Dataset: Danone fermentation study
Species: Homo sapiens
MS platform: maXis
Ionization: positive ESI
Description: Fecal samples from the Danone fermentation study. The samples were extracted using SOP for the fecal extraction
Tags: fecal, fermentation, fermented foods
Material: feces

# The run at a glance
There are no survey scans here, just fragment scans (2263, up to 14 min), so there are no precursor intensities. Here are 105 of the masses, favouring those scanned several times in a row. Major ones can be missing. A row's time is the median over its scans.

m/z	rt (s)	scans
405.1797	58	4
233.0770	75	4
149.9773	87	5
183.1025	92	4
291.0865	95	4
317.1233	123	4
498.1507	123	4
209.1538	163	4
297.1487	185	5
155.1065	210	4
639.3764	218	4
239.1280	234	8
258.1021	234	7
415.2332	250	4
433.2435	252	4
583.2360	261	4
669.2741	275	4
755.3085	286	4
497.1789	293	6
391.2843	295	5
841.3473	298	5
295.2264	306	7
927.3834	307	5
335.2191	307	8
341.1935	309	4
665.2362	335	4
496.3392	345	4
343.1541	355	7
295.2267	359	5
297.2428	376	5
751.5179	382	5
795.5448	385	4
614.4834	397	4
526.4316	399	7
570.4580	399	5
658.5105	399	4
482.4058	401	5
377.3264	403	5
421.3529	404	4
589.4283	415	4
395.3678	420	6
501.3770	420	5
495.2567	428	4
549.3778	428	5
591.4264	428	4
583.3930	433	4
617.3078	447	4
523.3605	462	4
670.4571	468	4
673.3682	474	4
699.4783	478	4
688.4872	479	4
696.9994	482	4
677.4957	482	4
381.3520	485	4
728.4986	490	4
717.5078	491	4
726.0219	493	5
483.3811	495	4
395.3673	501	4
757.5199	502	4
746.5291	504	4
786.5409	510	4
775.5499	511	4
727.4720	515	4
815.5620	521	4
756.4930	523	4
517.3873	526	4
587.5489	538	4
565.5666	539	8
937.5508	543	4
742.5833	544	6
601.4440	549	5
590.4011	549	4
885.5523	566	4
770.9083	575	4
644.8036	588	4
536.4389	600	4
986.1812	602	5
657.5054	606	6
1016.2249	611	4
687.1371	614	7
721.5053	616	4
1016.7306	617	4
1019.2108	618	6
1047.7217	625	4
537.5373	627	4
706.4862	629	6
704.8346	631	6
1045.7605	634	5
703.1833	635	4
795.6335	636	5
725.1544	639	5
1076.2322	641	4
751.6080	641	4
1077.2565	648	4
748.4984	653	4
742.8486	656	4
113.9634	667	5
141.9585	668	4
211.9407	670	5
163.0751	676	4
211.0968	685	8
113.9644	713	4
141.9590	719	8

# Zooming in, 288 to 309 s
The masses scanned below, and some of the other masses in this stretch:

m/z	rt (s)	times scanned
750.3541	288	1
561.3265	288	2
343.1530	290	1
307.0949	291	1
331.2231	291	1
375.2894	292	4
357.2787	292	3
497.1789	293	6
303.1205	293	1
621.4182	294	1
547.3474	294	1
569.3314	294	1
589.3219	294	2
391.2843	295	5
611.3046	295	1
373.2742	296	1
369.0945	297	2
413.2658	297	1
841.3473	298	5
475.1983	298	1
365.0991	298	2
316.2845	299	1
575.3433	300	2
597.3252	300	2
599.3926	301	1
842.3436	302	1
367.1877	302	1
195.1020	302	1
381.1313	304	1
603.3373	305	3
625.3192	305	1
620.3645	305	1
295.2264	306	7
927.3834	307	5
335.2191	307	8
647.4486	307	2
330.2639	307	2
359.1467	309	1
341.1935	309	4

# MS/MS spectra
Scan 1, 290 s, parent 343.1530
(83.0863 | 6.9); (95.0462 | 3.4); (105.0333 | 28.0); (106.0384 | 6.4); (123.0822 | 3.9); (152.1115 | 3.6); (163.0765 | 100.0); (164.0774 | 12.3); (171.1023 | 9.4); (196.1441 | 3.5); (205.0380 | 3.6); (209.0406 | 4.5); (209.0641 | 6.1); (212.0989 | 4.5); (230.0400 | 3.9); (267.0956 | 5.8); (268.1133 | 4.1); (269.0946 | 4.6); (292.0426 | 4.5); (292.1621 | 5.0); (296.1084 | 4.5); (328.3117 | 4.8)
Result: Composition C20H23O5+; not identified further.

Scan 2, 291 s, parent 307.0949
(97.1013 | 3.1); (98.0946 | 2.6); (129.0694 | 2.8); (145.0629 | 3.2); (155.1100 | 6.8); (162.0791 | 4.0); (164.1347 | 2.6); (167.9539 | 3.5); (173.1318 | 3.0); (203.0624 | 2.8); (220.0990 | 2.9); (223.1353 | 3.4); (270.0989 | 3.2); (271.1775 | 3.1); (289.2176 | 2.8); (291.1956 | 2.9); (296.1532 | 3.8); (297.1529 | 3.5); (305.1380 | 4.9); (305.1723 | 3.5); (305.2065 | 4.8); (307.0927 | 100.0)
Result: Tentative composition C17H16NaO4+. A better scan would help confirm this.

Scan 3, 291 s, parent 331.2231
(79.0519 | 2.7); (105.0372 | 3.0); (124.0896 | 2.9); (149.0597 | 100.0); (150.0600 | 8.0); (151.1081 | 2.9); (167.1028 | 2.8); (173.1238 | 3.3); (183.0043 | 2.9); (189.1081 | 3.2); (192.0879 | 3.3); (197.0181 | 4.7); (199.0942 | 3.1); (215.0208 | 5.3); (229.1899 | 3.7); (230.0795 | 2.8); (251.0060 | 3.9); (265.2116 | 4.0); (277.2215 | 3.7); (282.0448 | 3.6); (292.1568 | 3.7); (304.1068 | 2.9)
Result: Ranked ion formulas (unconfirmed): C16H31N2O5+ 0.15.

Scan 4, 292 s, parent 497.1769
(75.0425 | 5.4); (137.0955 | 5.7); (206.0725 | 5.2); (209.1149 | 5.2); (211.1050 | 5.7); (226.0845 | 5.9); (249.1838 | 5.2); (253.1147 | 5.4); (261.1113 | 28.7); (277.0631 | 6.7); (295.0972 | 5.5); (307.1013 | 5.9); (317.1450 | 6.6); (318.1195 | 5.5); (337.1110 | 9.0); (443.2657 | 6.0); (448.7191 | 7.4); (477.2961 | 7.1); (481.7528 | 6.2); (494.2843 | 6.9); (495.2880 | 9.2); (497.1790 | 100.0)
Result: Tentative composition C25H30NaO9+. A better scan would help confirm this.

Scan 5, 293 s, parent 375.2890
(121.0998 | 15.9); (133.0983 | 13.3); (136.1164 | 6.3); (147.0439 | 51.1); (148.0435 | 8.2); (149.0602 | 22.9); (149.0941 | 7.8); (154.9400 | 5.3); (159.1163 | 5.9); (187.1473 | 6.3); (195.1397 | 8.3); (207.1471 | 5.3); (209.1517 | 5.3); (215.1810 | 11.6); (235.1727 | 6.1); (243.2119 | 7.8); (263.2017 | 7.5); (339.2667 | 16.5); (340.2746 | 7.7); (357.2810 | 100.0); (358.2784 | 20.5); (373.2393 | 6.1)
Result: Likely formula C24H38O3 ([M+H]+, ion C24H39O3+).

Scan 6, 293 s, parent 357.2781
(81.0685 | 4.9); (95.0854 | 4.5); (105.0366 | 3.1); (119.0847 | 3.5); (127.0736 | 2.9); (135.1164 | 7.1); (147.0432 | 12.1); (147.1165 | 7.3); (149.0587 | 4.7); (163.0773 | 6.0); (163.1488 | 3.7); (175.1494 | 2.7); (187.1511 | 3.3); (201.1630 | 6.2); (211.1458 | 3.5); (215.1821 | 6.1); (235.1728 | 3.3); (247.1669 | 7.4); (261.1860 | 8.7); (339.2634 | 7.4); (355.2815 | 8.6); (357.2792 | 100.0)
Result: Composition C24H37O2+; not identified further.

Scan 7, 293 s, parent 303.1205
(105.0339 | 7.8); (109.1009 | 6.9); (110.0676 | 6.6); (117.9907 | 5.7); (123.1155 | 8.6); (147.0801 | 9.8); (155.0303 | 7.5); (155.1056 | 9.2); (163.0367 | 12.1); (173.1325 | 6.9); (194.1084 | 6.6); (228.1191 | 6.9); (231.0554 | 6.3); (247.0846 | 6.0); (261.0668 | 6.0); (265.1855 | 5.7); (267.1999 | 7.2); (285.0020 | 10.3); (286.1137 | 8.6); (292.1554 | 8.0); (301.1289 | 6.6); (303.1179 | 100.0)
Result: Tentative composition C15H20NaO5+.

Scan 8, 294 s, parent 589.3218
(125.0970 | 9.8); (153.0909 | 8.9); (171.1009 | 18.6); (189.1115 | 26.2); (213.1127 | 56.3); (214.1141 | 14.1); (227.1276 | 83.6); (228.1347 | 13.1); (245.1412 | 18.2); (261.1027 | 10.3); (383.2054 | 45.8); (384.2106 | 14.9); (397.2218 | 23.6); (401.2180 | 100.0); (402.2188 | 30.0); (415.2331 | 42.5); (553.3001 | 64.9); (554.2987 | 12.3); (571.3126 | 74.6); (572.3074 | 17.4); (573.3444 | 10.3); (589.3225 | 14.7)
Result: Tentative composition C29H49O12+.
Annotated peaks:
  589.3225 precursor
  571.3126 C29H47O11+
  553.3001 C29H45O10+
  415.2331 C21H35O8+
  401.2180 C20H33O8+
  397.2218 C21H33O7+
  383.2054 C20H31O7+
  227.1276 C12H19O4+
  213.1127 C11H17O4+
  189.1115 C9H17O4+
  171.1009 C9H15O3+
  153.0909 C9H13O2+

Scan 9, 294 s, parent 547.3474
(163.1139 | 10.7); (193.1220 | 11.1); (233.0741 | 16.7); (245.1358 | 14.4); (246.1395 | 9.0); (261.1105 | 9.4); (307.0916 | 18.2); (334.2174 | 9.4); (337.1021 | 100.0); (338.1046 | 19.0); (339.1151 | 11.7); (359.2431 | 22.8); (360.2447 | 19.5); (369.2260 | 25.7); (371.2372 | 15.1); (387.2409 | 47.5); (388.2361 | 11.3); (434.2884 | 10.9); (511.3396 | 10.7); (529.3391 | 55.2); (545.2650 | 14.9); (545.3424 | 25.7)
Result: Tentative composition C28H51O10+. A better scan would help confirm this. Much of the strong signal is not assigned to this ion.

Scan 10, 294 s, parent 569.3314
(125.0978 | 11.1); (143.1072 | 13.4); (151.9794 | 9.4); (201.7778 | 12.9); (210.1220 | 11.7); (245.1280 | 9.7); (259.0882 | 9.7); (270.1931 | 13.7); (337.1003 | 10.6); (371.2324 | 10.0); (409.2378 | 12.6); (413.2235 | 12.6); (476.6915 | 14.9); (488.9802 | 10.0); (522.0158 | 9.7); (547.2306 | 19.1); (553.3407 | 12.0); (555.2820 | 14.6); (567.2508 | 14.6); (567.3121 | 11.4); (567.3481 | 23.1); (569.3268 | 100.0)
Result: Tentative composition C28H50NaO10+. Another ion of the same compound would help confirm this.

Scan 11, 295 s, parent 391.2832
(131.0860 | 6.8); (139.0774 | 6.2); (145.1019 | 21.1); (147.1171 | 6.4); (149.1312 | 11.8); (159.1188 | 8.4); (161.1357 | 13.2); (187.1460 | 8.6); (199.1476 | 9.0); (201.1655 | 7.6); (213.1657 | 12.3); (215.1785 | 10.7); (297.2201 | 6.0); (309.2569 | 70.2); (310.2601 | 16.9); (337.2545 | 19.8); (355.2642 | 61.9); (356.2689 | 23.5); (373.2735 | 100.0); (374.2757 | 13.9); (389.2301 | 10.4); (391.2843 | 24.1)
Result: [M+H]+ of C24H38O4; best candidate, uncertain: 12-Ketolithocholic acid, CC(CCC(=O)O)C1CCC2C3CCC4CC(O)CCC4(C)C3CC(=O)C12C. Class: Steroids and steroid derivatives.
Annotated peaks:
  391.2843 precursor
  373.2735 C24H37O3+
  355.2642 C24H35O2+
  309.2569 C23H33+
  297.2201 C21H29O+
  215.1785 C16H23+
  199.1476 C15H19+
  147.1171 C11H15+
  145.1019 C11H13+
  131.0860 C10H11+
Chance of each structure for C24H38O4 [M+H]+:
  58% 12-Ketolithocholic acid, CC(CCC(=O)O)C1CCC2C3CCC4CC(O)CCC4(C)C3CC(=O)C12C
  7% CC(CCC(=O)O)C1CCC2C3CCC4CCCCC4(C)C3C(=O)C(O)C12C
  4% 3beta-Hydroxy-11-oxo-5beta-cholan-24-oic Acid, CC(CCC(=O)O)C1CCC2C3CCC4CC(O)CCC4(C)C3C(=O)CC12C
  4% 3a,7k-chenodeoxy-cholic-acid, CC(CCC(=O)O)C1CCC2C3C(=O)CC4CC(O)CCC4(C)C3CCC12C
  4% 7beta-Hydroxy-12-oxo-5beta-cholan-24-oic Acid, CC(CCC(=O)O)C1CCC2C3C(O)CC4CCCCC4(C)C3CC(=O)C12C
  23% not listed

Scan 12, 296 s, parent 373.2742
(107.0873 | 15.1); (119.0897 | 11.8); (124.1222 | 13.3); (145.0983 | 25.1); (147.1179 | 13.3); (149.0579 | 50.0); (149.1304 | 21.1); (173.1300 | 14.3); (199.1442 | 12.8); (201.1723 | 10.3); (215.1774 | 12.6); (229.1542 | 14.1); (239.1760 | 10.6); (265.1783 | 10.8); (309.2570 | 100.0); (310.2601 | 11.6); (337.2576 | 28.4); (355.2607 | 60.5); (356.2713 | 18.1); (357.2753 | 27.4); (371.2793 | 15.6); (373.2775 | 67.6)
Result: Elutes with scan 11, and the two masses fit one molecule, C24H38O4, as [M+H]+ there and [M+H-H2O]+ here. Without that clue: Losses from the precursor: CH2O2 + H2O to 309.2570.

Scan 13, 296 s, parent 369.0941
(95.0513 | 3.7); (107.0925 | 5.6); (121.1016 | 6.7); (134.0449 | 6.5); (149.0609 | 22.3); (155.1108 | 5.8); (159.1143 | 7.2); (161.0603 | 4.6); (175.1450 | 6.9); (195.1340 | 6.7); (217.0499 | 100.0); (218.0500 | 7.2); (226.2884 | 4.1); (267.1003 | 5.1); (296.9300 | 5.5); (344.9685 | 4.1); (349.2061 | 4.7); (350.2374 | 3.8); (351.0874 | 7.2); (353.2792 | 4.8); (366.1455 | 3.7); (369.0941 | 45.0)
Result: Tentative composition C18H18NaO7+.
Annotated peaks:
  369.0941 precursor
  217.0499 C12H9O4+
  161.0603 C10H9O2+
  121.1016 C9H13+

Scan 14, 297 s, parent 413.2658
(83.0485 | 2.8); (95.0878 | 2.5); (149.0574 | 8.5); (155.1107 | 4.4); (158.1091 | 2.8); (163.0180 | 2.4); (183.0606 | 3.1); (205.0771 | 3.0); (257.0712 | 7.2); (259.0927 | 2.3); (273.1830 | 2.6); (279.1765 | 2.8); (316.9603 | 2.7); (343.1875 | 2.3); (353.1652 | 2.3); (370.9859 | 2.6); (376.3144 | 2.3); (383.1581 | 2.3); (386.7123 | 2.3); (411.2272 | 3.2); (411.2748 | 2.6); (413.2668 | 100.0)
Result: Comes out with scan 11, and together they fit one molecule, C24H38O4, as [M+H]+ there and [M+Na]+ here. That would make the ion C24H38NaO4+.

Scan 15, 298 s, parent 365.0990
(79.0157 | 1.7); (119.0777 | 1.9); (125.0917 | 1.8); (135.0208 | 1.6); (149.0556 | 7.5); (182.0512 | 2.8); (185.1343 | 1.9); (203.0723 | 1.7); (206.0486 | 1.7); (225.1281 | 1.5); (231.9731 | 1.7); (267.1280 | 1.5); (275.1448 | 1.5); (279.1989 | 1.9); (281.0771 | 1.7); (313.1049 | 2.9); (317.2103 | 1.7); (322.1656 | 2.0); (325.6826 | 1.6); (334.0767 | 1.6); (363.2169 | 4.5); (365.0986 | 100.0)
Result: Tentative composition C19H18NaO6+.

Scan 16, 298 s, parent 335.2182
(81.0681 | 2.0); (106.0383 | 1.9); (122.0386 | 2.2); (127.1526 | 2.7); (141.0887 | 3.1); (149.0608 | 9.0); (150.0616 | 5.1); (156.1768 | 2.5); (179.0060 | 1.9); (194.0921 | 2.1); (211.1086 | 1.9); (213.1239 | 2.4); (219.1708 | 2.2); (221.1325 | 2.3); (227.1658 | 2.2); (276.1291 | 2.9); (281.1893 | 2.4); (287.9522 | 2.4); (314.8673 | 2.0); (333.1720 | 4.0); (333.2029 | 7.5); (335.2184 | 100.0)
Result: Composition C18H32NaO4+; not identified further. A better scan would help confirm this.

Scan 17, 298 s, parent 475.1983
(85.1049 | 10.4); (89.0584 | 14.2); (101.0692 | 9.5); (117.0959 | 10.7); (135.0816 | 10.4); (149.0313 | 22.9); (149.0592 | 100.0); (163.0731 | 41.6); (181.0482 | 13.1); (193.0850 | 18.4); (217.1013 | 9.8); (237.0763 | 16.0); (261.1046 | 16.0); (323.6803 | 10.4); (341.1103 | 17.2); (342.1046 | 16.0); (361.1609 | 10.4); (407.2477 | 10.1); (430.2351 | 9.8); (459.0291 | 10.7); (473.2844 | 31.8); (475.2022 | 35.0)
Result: Tentative composition C25H31O9+. A better scan would help confirm this.

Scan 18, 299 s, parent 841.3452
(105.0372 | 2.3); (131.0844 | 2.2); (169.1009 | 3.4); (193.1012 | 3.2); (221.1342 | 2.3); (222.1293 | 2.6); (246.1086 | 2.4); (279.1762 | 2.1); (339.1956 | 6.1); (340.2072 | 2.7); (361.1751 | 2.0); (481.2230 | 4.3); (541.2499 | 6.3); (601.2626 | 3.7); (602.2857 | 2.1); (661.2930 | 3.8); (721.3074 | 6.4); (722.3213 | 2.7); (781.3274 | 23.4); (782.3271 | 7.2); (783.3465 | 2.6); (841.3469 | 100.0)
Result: Tentative composition C38H58NaO19+. A better scan would help confirm this.
Annotated peaks:
  841.3469 precursor
  783.3465 C38H55O17+
  721.3074 C36H49O15+
  661.2930 C27H49O18+
  601.2626 C30H42NaO11+
  541.2499 C23H41O14+
  481.2230 C19H38NaO12+
  361.1751 C22H26NaO3+
  339.1956 C22H27O3+
  193.1012 C15H13+
  169.1009 C13H13+
  131.0844 C10H11+

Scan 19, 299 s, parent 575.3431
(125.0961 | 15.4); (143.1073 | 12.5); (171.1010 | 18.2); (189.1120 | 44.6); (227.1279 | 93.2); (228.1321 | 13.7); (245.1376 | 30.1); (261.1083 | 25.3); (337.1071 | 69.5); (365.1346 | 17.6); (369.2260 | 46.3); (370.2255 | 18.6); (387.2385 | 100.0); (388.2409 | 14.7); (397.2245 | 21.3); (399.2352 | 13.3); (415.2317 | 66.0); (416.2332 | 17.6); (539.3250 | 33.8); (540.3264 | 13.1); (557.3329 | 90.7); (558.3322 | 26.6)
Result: Tentative composition C29H51O11+.
Annotated peaks:
  557.3329 C29H49O10+
  415.2317 C21H35O8+
  399.2352 C21H35O7+
  387.2385 C20H35O7+
  369.2260 C20H33O6+
  245.1376 C12H21O5+
  227.1279 C12H19O4+
  189.1120 C9H17O4+
  171.1010 C9H15O3+
  143.1073 C8H15O2+
  125.0961 C8H13O+

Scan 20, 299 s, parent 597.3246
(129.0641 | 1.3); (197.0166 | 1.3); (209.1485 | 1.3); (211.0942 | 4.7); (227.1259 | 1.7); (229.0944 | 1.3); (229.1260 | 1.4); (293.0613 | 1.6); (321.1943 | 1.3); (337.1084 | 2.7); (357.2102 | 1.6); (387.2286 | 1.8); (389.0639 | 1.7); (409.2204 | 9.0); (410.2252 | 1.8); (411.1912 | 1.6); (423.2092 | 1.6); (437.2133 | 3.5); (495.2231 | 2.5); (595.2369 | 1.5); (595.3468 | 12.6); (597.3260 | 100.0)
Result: Composition C29H50NaO11+; not identified further. A better scan would help confirm this.

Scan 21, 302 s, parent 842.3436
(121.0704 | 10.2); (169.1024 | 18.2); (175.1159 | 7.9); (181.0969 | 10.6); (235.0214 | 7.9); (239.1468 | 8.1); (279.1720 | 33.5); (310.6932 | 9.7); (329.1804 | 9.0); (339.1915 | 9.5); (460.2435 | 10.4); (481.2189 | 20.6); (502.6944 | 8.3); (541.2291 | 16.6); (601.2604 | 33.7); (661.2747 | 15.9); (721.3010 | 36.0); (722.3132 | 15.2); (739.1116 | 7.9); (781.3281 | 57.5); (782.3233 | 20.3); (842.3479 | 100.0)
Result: Tentative composition C38H58NaO19+. What was isolated is the M+1 isotope of that ion.

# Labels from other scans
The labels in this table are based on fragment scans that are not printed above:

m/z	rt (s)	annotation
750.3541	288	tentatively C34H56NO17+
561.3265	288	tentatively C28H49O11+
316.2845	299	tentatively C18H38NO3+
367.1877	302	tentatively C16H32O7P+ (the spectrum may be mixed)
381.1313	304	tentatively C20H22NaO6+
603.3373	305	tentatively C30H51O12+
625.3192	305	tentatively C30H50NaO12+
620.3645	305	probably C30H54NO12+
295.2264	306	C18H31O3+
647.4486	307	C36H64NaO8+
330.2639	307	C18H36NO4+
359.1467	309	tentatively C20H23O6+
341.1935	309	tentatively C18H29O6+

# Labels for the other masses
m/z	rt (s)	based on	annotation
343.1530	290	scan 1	probably C20H23O5+
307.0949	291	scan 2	tentatively C17H16NaO4+
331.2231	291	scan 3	unknown
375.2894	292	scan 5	probably C24H38O3 [M+H]+
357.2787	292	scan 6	probably C24H37O2+
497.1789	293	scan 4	tentatively C25H30NaO9+
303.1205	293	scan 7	tentatively C15H20NaO5+
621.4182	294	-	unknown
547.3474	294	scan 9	tentatively C28H51O10+ (the spectrum may be mixed)
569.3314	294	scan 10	tentatively C28H50NaO10+
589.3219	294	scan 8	tentatively C29H49O12+
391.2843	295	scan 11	tentatively 12-Ketolithocholic acid, C24H38O4 [M+H]+
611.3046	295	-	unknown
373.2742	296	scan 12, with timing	probably [M+H-H2O]+ of the molecule that gives 391.2843 (tentatively 12-Ketolithocholic acid)
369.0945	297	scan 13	tentatively C18H18NaO7+
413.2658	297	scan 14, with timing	probably [M+Na]+ of the molecule that gives 391.2843 (tentatively 12-Ketolithocholic acid)
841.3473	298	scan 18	tentatively C38H58NaO19+
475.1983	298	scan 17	tentatively C25H31O9+
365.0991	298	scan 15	tentatively C19H18NaO6+
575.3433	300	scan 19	tentatively C29H51O11+
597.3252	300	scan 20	probably C29H50NaO11+
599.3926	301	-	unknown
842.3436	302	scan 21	perhaps an isotope peak of C38H58NaO19+
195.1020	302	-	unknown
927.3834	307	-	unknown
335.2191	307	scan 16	probably C18H32NaO4+

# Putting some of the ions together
- At 295 s, 3 masses probably come from one molecule, tentatively 12-Ketolithocholic acid (C24H38O4): 391.2843 [M+H]+, 413.2658 [M+Na]+ and 373.2742 [M+H-H2O]+.